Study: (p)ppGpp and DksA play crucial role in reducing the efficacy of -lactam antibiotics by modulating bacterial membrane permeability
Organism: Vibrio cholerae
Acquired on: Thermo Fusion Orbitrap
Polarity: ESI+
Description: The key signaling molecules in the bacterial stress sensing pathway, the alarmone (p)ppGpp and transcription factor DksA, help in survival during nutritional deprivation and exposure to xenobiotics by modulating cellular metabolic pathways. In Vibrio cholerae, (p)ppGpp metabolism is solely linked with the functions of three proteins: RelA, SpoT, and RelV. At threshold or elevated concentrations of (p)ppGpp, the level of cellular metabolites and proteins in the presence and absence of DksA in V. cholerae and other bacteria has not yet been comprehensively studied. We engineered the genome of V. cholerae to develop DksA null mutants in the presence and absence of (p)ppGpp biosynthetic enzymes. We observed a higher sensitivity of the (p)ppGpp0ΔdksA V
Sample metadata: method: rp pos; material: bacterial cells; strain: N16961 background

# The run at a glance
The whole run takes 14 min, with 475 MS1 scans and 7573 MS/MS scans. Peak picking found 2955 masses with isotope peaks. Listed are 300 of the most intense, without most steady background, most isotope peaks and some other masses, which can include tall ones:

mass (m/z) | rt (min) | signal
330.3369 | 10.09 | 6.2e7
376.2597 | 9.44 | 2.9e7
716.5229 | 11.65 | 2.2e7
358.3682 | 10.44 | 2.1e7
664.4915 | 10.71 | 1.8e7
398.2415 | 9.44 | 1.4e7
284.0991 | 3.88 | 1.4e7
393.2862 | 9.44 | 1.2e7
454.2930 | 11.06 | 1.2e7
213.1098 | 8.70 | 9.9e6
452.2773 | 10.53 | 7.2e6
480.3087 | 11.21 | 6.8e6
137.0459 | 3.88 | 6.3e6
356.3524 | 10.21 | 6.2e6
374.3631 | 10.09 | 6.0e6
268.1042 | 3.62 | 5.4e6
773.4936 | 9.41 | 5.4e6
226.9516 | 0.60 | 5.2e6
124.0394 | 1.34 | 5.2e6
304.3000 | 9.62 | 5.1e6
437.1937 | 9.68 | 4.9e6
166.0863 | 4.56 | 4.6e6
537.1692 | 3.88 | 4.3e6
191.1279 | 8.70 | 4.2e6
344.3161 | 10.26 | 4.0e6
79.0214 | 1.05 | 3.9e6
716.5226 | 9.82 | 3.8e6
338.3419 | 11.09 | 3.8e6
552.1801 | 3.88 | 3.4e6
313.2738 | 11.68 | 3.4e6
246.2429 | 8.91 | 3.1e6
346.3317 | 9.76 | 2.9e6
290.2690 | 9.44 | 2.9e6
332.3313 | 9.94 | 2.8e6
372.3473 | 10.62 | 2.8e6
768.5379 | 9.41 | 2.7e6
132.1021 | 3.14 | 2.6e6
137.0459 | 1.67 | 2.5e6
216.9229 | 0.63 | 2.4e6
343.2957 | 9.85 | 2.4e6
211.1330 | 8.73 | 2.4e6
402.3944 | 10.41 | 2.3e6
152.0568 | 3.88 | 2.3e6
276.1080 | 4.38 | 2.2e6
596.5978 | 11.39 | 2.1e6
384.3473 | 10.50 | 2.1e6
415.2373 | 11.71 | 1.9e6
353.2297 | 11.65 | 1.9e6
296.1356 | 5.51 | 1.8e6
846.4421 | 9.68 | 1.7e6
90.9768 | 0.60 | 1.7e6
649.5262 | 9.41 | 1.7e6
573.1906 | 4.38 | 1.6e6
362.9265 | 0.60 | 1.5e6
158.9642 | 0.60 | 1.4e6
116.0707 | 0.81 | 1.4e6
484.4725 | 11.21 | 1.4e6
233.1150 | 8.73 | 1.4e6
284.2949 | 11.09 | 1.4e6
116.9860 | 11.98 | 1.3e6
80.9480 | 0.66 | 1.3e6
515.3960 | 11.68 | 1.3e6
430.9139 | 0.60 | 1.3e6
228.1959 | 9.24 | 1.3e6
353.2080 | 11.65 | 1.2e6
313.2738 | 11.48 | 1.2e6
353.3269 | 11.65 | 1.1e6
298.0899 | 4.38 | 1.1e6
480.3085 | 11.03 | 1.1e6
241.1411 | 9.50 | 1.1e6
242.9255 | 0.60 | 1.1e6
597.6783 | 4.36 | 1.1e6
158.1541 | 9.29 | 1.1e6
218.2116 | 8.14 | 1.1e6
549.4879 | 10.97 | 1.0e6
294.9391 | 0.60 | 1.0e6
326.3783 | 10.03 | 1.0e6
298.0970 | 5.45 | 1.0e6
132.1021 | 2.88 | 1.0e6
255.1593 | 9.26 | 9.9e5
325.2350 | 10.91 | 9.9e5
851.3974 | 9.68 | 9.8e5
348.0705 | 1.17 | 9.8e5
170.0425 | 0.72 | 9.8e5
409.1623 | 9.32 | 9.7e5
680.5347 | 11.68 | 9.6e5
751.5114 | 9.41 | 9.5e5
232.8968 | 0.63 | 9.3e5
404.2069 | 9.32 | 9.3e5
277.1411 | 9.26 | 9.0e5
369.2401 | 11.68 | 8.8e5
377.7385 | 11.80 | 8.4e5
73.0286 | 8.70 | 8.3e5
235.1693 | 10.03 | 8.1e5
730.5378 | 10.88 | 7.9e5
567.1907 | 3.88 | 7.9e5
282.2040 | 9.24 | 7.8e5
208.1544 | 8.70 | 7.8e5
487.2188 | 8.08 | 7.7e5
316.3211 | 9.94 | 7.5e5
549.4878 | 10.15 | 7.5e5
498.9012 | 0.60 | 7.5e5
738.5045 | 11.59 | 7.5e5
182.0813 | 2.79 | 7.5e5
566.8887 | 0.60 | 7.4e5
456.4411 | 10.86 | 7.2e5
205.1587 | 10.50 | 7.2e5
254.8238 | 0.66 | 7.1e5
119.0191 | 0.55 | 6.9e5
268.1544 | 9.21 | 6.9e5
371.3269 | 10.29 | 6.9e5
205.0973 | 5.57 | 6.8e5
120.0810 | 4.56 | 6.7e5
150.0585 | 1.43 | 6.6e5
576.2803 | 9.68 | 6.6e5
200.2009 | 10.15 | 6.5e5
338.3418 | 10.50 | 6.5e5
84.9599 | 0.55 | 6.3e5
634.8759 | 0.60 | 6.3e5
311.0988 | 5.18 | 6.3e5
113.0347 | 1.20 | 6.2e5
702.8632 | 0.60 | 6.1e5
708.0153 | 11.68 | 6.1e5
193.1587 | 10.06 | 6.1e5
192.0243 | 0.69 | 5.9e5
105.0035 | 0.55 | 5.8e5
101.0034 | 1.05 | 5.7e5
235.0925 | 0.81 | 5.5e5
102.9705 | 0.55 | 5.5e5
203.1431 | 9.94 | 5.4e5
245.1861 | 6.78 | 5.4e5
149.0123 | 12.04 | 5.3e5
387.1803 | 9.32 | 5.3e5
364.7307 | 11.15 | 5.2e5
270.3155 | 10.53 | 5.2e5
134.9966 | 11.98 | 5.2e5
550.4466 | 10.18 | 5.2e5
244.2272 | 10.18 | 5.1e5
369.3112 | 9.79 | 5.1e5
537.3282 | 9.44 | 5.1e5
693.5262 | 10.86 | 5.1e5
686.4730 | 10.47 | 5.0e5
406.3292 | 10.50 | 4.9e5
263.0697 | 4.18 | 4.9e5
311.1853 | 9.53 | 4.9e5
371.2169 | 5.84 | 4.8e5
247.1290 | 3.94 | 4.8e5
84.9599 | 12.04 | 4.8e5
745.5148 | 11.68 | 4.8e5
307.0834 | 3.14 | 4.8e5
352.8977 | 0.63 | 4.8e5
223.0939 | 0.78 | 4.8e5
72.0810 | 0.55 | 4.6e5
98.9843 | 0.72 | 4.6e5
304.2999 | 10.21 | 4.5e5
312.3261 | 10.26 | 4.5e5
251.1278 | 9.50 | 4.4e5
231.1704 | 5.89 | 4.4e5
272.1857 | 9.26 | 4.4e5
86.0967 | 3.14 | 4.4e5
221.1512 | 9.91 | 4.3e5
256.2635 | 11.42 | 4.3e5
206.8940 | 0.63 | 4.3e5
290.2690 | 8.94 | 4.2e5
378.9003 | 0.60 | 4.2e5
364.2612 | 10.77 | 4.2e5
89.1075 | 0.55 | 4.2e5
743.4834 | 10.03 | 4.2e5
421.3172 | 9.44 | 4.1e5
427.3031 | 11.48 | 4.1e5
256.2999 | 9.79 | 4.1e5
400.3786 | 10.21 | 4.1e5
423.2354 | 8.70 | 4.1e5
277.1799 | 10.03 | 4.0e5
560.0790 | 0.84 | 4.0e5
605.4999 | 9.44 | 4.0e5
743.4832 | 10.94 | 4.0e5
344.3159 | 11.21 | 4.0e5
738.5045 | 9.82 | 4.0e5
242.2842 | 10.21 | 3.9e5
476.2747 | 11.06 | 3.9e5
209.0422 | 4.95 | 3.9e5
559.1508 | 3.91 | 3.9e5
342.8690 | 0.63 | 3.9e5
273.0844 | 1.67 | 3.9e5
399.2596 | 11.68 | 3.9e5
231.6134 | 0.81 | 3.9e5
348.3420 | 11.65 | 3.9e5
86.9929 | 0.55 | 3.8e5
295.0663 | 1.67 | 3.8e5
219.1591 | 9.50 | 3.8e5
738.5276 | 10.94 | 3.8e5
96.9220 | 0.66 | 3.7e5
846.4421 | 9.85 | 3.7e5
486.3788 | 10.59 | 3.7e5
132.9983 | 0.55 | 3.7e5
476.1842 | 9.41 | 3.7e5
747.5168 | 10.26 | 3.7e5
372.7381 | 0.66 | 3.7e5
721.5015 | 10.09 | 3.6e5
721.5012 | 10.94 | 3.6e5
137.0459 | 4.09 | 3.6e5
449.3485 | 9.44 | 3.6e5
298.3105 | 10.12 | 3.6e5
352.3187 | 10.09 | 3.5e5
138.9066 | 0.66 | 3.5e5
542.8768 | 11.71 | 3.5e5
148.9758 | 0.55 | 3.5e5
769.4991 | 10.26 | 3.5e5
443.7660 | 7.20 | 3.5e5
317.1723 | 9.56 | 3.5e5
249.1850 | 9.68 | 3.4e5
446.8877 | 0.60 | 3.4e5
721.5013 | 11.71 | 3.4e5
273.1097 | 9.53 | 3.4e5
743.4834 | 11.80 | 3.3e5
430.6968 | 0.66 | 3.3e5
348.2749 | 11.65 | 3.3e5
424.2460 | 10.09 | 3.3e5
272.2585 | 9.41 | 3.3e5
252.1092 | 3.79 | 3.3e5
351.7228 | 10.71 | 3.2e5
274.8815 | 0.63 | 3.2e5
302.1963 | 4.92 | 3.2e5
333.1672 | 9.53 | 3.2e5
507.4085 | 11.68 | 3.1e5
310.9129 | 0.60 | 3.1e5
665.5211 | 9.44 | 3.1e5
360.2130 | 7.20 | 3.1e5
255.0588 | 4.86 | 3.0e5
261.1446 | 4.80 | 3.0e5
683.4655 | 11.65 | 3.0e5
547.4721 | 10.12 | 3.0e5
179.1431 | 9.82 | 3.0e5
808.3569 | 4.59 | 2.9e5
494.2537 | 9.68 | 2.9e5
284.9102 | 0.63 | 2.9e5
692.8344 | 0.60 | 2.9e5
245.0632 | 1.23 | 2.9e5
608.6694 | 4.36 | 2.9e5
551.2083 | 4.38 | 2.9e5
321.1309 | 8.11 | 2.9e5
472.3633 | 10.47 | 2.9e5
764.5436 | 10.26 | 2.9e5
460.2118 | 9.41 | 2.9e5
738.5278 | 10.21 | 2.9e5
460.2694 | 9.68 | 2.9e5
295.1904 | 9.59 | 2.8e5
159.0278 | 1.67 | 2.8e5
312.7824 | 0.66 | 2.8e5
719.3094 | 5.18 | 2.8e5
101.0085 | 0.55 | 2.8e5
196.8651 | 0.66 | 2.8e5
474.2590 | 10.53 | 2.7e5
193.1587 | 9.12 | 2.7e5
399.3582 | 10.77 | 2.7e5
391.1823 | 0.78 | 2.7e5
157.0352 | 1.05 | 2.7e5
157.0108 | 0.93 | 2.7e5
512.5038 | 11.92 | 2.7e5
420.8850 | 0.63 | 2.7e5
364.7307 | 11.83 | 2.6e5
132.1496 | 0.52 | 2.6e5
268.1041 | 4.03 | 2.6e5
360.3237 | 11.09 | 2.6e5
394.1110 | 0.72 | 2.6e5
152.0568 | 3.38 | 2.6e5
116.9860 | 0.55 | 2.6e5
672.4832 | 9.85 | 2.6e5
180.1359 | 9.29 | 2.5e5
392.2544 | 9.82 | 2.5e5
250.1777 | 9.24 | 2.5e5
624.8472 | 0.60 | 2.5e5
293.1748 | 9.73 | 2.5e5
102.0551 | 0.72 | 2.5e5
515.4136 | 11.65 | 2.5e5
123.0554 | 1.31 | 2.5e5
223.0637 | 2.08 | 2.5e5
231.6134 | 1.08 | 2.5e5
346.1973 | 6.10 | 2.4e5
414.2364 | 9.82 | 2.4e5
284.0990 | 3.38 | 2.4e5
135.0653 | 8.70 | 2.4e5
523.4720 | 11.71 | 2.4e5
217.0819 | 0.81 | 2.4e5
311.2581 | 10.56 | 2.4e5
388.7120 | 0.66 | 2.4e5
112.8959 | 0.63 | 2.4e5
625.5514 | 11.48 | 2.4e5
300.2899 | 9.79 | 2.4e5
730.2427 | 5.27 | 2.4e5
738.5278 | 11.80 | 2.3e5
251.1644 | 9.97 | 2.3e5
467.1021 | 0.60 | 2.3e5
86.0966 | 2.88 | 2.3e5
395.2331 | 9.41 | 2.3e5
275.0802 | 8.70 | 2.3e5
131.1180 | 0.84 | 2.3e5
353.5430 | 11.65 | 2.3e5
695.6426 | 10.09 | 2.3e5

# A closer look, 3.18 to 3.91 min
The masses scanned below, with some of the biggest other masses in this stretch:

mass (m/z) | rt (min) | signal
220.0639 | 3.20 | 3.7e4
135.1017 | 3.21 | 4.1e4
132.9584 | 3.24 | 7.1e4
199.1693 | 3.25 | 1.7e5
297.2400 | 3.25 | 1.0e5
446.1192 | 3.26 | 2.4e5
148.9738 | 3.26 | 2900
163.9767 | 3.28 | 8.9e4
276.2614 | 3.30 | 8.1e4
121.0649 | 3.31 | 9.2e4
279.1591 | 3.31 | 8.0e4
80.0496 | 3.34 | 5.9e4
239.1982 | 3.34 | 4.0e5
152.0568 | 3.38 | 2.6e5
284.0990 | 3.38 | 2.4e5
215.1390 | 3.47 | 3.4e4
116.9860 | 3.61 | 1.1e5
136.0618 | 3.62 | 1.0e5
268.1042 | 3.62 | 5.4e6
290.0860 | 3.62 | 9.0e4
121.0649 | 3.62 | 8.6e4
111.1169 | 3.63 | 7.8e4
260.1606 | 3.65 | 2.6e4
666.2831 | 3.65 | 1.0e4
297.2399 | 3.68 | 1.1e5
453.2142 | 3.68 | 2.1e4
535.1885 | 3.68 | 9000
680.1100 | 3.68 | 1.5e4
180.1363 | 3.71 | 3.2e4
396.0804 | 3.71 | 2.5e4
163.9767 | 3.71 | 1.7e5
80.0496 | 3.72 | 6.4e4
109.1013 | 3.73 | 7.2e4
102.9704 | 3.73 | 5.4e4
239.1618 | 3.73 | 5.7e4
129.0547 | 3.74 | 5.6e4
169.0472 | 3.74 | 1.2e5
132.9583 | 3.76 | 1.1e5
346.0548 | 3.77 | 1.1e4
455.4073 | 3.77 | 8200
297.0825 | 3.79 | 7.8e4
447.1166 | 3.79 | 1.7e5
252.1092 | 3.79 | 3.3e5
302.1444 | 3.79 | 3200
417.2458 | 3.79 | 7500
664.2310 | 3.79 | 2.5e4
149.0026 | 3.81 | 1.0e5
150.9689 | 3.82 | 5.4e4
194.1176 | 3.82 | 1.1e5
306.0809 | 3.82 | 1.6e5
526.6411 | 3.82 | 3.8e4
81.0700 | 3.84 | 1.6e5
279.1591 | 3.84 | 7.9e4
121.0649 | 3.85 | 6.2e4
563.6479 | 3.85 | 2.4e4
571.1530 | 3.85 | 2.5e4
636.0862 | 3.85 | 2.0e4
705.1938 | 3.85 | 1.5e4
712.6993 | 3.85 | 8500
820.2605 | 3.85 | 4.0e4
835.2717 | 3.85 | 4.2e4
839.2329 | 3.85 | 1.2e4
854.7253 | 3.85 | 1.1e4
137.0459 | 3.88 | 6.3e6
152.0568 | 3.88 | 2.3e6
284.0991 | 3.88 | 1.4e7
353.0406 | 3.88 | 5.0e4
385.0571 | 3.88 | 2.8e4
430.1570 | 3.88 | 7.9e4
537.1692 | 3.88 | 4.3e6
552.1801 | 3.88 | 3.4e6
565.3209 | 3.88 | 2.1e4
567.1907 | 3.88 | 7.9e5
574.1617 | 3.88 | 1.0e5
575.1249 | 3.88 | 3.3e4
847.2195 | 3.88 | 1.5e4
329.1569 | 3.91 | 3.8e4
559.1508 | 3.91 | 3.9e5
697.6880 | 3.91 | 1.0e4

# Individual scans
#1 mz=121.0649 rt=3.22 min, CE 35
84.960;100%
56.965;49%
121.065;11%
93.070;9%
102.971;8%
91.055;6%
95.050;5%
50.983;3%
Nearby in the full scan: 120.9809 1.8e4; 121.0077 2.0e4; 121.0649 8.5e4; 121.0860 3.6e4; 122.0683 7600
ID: Ion formula probably C8H9O+. This spectrum alone may not be enough to confirm it. Much of the strong signal is not assigned to this ion.

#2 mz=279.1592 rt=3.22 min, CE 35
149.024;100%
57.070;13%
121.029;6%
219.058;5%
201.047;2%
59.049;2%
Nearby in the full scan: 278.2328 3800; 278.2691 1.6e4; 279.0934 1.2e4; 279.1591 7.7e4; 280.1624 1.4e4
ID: Likely Dibutyl phthalate, CCCCOC(=O)c1ccccc1C(=O)OCCCC or a close isomer (C16H22O4, [M+H]+). Likely class: Benzene and substituted derivatives.
Annotated peaks: 149.024 C8H5O3+; 121.029 C7H5O2+; 57.070 C4H9+

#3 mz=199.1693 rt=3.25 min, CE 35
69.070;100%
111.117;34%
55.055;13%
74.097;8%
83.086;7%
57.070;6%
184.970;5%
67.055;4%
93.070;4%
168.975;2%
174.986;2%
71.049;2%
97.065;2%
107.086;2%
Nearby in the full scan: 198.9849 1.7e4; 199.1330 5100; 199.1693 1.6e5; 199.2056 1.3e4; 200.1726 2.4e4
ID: Likely formula C12H22O2 ([M+H]+, ion C12H23O2+).
Annotated peaks: 111.117 C8H15+ (C4H8O2 lost); 83.086 C6H11+; 69.070 C5H9+; 67.055 C5H7+; 57.070 C4H9+; 55.055 C4H7+

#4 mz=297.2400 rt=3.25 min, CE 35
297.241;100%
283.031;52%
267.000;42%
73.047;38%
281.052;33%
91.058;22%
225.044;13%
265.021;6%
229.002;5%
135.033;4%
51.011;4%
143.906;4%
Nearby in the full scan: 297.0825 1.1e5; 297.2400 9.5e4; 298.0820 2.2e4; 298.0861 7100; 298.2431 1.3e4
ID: The ion is C16H34NaO3+. This ion alone may not settle the call. Much of the strong signal is not assigned to this ion. The spectrum may be mixed.

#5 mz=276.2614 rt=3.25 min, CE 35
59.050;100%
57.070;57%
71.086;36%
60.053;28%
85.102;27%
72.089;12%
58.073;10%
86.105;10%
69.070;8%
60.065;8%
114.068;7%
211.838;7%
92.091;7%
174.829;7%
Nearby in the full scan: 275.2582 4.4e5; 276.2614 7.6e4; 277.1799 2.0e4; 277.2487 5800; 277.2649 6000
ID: Likely formula C16H34O3 ([M+H]+, ion C16H35O3+). What was isolated is the M+1 isotope of that ion.

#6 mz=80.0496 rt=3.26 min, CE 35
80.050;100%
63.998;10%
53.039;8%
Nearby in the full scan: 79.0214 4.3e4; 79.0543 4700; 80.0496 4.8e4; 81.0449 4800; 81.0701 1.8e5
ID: Ion formula probably C5H6N+.

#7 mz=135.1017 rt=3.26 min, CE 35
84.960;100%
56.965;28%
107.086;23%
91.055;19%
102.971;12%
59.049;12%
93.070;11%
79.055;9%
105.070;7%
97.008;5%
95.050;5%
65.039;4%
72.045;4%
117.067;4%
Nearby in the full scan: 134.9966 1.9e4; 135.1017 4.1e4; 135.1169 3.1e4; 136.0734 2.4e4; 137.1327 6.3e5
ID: Ion formula probably C6H15O3+. Much of the strong signal is not assigned to this ion. The spectrum may be mixed.

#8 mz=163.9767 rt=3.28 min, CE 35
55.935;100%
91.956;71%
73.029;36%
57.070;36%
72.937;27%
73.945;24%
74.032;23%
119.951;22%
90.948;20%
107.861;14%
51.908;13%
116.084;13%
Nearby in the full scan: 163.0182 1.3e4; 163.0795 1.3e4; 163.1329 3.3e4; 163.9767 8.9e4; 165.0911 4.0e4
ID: Likely inorganic or metal-containing ion.

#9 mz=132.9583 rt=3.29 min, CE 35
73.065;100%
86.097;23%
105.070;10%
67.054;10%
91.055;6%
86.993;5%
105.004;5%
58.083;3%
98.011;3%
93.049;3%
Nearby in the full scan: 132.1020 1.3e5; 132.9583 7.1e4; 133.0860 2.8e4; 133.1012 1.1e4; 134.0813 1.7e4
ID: No formula scored well. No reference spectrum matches.

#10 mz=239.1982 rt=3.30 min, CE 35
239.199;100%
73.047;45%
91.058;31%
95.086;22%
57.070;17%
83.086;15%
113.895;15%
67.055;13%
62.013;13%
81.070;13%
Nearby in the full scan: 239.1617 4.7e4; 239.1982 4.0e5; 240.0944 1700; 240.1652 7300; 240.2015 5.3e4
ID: Likely siloxane background ion.

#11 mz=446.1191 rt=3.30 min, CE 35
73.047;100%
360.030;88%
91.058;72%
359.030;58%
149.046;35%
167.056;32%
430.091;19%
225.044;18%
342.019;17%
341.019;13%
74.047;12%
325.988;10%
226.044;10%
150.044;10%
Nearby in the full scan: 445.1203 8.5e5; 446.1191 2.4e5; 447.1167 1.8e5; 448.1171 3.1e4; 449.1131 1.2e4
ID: Likely siloxane background ion.

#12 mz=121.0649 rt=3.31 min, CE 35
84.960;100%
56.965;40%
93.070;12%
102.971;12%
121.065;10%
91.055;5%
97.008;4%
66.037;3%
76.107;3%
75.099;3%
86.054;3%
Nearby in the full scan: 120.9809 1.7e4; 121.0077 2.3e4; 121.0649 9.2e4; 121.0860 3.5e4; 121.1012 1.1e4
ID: Ion formula probably C8H9O+. This spectrum alone may not be enough to confirm it. Much of the strong signal is not assigned to this ion.

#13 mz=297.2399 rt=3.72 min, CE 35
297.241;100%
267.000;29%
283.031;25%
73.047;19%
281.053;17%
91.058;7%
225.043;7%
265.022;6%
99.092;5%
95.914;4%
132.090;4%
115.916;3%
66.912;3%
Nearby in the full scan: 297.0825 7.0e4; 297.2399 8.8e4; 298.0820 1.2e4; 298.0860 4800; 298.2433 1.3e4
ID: The ion is C16H34NaO3+. This ion alone may not settle the call.

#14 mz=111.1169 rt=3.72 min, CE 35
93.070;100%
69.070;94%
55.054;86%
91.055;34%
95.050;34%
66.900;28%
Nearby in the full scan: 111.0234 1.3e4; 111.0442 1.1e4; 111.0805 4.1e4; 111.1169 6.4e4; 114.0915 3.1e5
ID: The ion is C8H15+. The spectrum may be mixed.

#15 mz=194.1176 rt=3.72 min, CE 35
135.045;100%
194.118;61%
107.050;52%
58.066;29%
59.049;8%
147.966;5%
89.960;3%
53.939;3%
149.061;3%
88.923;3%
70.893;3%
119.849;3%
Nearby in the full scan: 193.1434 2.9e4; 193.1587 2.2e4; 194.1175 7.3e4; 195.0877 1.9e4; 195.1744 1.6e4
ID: Tentatively (4-carboxyphenyl)methyl-trimethylazanium, C[N+](C)(C)Cc1ccc(C(=O)O)cc1 (C11H16NO2, [M]+).
Structure candidates for C11H16NO2 [M]+, most likely first: (4-carboxyphenyl)methyl-trimethylazanium, C[N+](C)(C)Cc1ccc(C(=O)O)cc1: 56%; (3-carboxyphenyl)methyl-trimethylazanium, C[N+](C)(C)Cc1cccc(C(=O)O)c1: 6%; other: 38%
Annotated peaks: 194.118 C11H16NO2+ (precursor); 135.045 C8H7O2+ (C3H9N lost); 107.050 C7H7O+ (C4H9NO lost); 59.049 C3H7O+; 58.066 C3H8N+

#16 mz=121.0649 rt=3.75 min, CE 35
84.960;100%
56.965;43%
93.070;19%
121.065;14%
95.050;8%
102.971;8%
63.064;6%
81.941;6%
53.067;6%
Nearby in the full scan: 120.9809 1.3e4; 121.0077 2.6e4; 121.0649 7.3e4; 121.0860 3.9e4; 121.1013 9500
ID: Ion formula probably C8H9O+. This spectrum alone may not be enough to confirm it. Much of the strong signal is not assigned to this ion. The spectrum may be mixed.

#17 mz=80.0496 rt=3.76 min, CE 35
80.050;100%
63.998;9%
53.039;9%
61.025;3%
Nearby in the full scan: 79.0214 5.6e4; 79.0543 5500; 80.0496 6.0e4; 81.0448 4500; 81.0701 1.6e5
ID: Ion formula probably C5H6N+.

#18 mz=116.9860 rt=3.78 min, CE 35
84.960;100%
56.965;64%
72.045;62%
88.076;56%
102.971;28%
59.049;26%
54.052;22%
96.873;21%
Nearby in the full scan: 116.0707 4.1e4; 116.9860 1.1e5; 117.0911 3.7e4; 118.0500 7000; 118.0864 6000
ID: Likely inorganic or metal-containing ion. This scan alone may not settle the call.

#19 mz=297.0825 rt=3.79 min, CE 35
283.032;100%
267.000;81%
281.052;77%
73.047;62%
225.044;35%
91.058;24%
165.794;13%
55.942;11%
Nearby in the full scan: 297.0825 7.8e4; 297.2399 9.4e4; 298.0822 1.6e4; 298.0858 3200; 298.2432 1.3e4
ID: Reads as iron adduct ion (FeC10H25O4S+). The spectrum may be mixed.

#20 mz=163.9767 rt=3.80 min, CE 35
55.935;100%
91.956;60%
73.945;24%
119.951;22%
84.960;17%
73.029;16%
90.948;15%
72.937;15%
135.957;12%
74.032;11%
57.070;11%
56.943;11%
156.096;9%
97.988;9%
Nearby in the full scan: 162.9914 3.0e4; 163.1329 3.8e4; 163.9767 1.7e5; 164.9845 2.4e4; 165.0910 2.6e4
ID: Likely inorganic or metal-containing ion.

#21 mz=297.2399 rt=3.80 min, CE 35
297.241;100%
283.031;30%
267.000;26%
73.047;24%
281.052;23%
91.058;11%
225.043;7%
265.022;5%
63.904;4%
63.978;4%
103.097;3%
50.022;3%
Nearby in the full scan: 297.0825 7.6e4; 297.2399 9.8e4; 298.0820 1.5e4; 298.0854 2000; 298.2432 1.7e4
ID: The ion is C16H34NaO3+. This ion alone may not settle the call. Much of the strong signal is not assigned to this ion.

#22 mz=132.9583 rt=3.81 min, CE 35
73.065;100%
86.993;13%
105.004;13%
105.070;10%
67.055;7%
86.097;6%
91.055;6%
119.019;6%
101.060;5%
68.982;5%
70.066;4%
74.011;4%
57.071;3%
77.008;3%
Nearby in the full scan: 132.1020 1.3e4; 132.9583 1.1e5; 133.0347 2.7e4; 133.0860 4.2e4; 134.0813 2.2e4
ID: No formula scored well. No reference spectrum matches.

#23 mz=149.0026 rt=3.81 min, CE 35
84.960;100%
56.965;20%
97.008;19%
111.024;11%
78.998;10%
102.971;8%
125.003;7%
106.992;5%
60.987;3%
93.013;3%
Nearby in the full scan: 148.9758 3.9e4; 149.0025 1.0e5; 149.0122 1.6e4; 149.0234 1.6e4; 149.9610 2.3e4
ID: Reads as calcium adduct ion (CaC5H5N2O+).

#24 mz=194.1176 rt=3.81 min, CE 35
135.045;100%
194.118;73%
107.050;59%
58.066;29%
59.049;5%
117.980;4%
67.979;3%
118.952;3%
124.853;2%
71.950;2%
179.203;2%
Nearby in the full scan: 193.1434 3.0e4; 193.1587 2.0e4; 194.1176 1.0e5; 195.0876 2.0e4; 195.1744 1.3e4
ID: Tentatively (4-carboxyphenyl)methyl-trimethylazanium, C[N+](C)(C)Cc1ccc(C(=O)O)cc1 (C11H16NO2, [M]+).
Structure candidates for C11H16NO2 [M]+, most likely first: (4-carboxyphenyl)methyl-trimethylazanium, C[N+](C)(C)Cc1ccc(C(=O)O)cc1: 56%; (3-carboxyphenyl)methyl-trimethylazanium, C[N+](C)(C)Cc1cccc(C(=O)O)c1: 6%; other: 38%
Annotated peaks: 194.118 C11H16NO2+ (precursor); 135.045 C8H7O2+ (C3H9N lost); 107.050 C7H7O+ (C4H9NO lost); 59.049 C3H7O+; 58.066 C3H8N+

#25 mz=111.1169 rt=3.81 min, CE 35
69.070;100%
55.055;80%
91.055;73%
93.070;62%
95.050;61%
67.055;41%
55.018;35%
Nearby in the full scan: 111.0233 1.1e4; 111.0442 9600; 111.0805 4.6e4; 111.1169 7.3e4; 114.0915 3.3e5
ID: The ion is C8H15+.

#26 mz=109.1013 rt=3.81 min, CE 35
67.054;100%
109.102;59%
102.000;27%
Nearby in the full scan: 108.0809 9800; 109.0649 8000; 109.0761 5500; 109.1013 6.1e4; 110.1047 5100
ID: The ion is C8H13+. This scan alone may not settle the call.
Annotated peaks: 109.102 C8H13+ (precursor); 67.054 C5H7+ (C3H6 lost)

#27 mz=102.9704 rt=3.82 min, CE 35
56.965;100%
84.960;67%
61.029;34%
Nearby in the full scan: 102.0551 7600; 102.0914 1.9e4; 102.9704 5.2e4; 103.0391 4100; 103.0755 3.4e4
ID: Likely inorganic or metal-containing ion. This scan alone may not settle the call.

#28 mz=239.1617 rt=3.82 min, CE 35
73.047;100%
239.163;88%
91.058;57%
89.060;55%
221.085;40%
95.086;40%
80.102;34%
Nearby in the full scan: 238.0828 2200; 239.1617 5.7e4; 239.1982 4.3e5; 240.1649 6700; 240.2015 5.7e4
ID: Likely siloxane background ion. The spectrum may be mixed.

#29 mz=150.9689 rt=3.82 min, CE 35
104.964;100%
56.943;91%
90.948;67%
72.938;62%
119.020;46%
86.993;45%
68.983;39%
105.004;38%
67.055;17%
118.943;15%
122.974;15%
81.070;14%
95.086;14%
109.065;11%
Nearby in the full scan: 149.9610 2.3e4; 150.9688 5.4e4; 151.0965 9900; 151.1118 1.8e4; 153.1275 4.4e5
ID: Reads as iron adduct ion (FeC2H7O4+).

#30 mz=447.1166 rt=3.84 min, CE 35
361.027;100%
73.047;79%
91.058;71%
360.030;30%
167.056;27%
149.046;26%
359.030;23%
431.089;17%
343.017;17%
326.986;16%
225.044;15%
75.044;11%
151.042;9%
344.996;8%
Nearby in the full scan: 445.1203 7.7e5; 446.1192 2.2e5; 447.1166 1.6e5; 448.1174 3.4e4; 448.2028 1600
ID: Small ions: 149.046 C5H9O5+, 75.044 C3H7O2+. No formula scored well. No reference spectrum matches.

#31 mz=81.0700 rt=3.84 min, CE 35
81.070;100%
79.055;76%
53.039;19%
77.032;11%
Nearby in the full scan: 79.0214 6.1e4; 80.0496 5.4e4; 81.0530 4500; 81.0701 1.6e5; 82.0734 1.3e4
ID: Ion formula probably C6H9+.

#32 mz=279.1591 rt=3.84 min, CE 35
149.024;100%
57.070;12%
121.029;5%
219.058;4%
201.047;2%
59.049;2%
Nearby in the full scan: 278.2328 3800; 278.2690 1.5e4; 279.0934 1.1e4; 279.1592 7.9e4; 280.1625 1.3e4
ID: Likely Dibutyl phthalate, CCCCOC(=O)c1ccccc1C(=O)OCCCC or a close isomer (C16H22O4, [M+H]+). Likely class: Benzene and substituted derivatives.
Annotated peaks: 149.024 C8H5O3+; 121.029 C7H5O2+; 57.070 C4H9+

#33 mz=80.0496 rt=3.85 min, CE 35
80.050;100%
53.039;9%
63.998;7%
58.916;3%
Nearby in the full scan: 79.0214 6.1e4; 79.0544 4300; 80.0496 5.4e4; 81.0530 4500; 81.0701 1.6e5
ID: Ion formula probably C5H6N+.

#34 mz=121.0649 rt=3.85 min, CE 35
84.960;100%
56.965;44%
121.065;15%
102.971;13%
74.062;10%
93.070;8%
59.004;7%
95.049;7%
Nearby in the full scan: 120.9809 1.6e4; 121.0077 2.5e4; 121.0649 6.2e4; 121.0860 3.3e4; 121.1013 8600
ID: Ion formula probably C8H9O+. This spectrum alone may not be enough to confirm it. Much of the strong signal is not assigned to this ion. The spectrum may be mixed.

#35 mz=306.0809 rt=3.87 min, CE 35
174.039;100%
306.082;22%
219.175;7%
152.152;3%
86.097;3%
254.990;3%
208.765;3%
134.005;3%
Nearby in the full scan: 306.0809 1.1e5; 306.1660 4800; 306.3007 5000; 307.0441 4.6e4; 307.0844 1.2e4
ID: [M+Na]+ of C10H13N5O5; a weak lead is Guanosine, Nc1nc2c(ncn2C2OC(CO)C(O)C2O)c(=O)[nH]1 or something close to it. This scan alone may not settle the call.
Structure candidates for C10H13N5O5 [M+Na]+, most likely first: Guanosine, Nc1nc2c(ncn2C2OC(CO)C(O)C2O)c(=O)[nH]1: 28%; other: 72%
Annotated peaks: 306.082 C10H13N5NaO5+ (precursor); 174.039 C5H5N5NaO+

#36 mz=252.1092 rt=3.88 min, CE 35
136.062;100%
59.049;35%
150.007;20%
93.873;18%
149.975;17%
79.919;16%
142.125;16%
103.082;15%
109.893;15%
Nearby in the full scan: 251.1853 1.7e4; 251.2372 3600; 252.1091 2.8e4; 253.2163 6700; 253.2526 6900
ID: Likely formula C10H13N5O3 ([M+H]+, ion C10H14N5O3+).
Structure candidates for C10H13N5O3 [M+H]+, most likely first: cordycepin, Nc1ncnc2c1ncn2C1OC(CO)CC1O: 33%; 5'-deoxyadenosine, CC1OC(n2cnc3c(N)ncnc32)C(O)C1O: 3%; other: 64%
Annotated peaks: 136.062 C5H6N5+; 59.049 C3H7O+

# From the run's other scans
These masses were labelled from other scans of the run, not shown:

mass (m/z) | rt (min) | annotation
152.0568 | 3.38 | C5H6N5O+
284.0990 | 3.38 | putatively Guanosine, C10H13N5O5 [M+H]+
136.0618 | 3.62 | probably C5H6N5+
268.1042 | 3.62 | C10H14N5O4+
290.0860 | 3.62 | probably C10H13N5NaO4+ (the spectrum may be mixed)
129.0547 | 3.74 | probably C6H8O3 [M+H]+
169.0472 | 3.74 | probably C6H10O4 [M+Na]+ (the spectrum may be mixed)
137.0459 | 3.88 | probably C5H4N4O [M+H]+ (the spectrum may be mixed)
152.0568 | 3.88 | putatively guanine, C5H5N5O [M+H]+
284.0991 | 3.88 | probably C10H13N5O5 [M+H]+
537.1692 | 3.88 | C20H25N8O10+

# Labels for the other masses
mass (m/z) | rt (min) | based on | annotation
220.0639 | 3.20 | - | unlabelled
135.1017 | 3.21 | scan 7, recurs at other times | tentatively C6H15O3+ (the spectrum may be mixed) (perhaps background, or a peak's tail)
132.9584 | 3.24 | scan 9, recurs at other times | unlabelled (perhaps background, or a peak's tail)
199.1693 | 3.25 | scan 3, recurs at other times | probably C12H22O2 [M+H]+ (perhaps background, or a peak's tail)
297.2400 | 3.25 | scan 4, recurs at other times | probably C16H34NaO3+ (the spectrum may be mixed) (perhaps background, or a peak's tail)
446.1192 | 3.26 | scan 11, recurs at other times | probably a siloxane background ion (perhaps background, or a peak's tail)
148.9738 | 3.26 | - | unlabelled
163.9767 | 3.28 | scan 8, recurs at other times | probably an inorganic or metal-containing ion (perhaps background, or a peak's tail)
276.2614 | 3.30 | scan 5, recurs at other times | perhaps an isotope peak of C16H35O3+ (perhaps background, or a peak's tail)
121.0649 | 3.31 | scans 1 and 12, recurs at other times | tentatively C8H9O+ (the spectrum may be mixed) (perhaps background, or a peak's tail)
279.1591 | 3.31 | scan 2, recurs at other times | likely Dibutyl phthalate or an isomer, C16H22O4 [M+H]+, usually a lab contaminant (perhaps background, or a peak's tail)
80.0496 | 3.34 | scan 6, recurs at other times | tentatively C5H6N+ (perhaps background, or a peak's tail)
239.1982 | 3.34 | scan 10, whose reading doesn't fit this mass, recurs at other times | unlabelled (perhaps background, or a peak's tail)
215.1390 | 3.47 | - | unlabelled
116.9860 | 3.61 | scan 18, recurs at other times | probably an inorganic or metal-containing ion (perhaps background, or a peak's tail)
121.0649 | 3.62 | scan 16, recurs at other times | tentatively C8H9O+ (the spectrum may be mixed) (perhaps background, or a peak's tail)
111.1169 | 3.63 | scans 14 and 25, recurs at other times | probably C8H15+ (the spectrum may be mixed) (perhaps background, or a peak's tail)
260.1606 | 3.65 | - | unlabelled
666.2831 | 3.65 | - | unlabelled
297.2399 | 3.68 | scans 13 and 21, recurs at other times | probably C16H34NaO3+ (perhaps background, or a peak's tail)
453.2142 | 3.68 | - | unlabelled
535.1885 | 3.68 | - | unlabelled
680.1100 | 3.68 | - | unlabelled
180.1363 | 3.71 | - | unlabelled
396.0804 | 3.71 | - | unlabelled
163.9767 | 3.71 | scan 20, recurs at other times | probably an inorganic or metal-containing ion (perhaps background, or a peak's tail)
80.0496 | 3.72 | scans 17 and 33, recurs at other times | tentatively C5H6N+ (perhaps background, or a peak's tail)
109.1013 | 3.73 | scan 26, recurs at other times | probably C8H13+ (perhaps background, or a peak's tail)
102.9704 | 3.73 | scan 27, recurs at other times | probably an inorganic or metal-containing ion (perhaps background, or a peak's tail)
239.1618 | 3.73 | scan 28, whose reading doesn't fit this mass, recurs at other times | unlabelled (perhaps background, or a peak's tail)
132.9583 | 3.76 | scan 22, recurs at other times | unlabelled (perhaps background, or a peak's tail)
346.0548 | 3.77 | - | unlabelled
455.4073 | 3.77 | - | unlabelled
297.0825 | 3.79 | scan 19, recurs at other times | probably an iron adduct ion (perhaps background, or a peak's tail)
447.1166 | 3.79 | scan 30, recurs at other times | unlabelled (perhaps background, or a peak's tail)
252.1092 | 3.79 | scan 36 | probably C10H13N5O3 [M+H]+
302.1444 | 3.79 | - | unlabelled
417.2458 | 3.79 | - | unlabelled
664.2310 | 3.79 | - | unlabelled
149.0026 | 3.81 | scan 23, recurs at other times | probably a calcium adduct ion (perhaps background, or a peak's tail)
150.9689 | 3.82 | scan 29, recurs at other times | probably an iron adduct ion (perhaps background, or a peak's tail)
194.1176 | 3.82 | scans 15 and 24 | tentatively (4-carboxyphenyl)methyl-trimethylazanium, C11H16NO2 [M]+, usually a lab contaminant
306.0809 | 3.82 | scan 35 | tentatively Guanosine or an isomer, C10H13N5O5 [M+Na]+
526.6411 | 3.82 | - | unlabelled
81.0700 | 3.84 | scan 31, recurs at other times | tentatively C6H9+ (perhaps background, or a peak's tail)
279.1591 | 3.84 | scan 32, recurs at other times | likely Dibutyl phthalate or an isomer, C16H22O4 [M+H]+, usually a lab contaminant (perhaps background, or a peak's tail)
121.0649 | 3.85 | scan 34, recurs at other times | tentatively C8H9O+ (the spectrum may be mixed) (perhaps background, or a peak's tail)
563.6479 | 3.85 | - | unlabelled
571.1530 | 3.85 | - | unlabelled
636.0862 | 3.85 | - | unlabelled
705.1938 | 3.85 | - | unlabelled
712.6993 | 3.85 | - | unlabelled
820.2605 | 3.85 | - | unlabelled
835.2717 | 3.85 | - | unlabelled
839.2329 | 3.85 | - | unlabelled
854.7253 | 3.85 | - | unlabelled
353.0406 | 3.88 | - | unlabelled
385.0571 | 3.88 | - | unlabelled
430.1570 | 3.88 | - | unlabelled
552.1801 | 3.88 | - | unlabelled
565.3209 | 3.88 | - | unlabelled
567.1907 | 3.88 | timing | probably [2M+H]+ of the molecule that gives 284.0991 (C10H13N5O5)
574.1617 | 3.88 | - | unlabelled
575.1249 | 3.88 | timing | probably [M+K]+ of the molecule that gives 537.1692 (C20H24N8O10)
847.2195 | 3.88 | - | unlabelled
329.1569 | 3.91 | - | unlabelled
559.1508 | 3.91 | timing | probably [M+Na]+ of the molecule that gives 537.1692 (C20H24N8O10)
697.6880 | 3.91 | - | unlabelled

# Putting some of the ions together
- At 3.88 min, 2 masses probably come from one molecule, C10H13N5O5: 284.0991 [M+H]+ and 567.1907 [2M+H]+.
- At 3.88 min, 3 masses probably come from one molecule, C20H24N8O10: 537.1692 [M+H]+, 559.1508 [M+Na]+ and 575.1249 [M+K]+.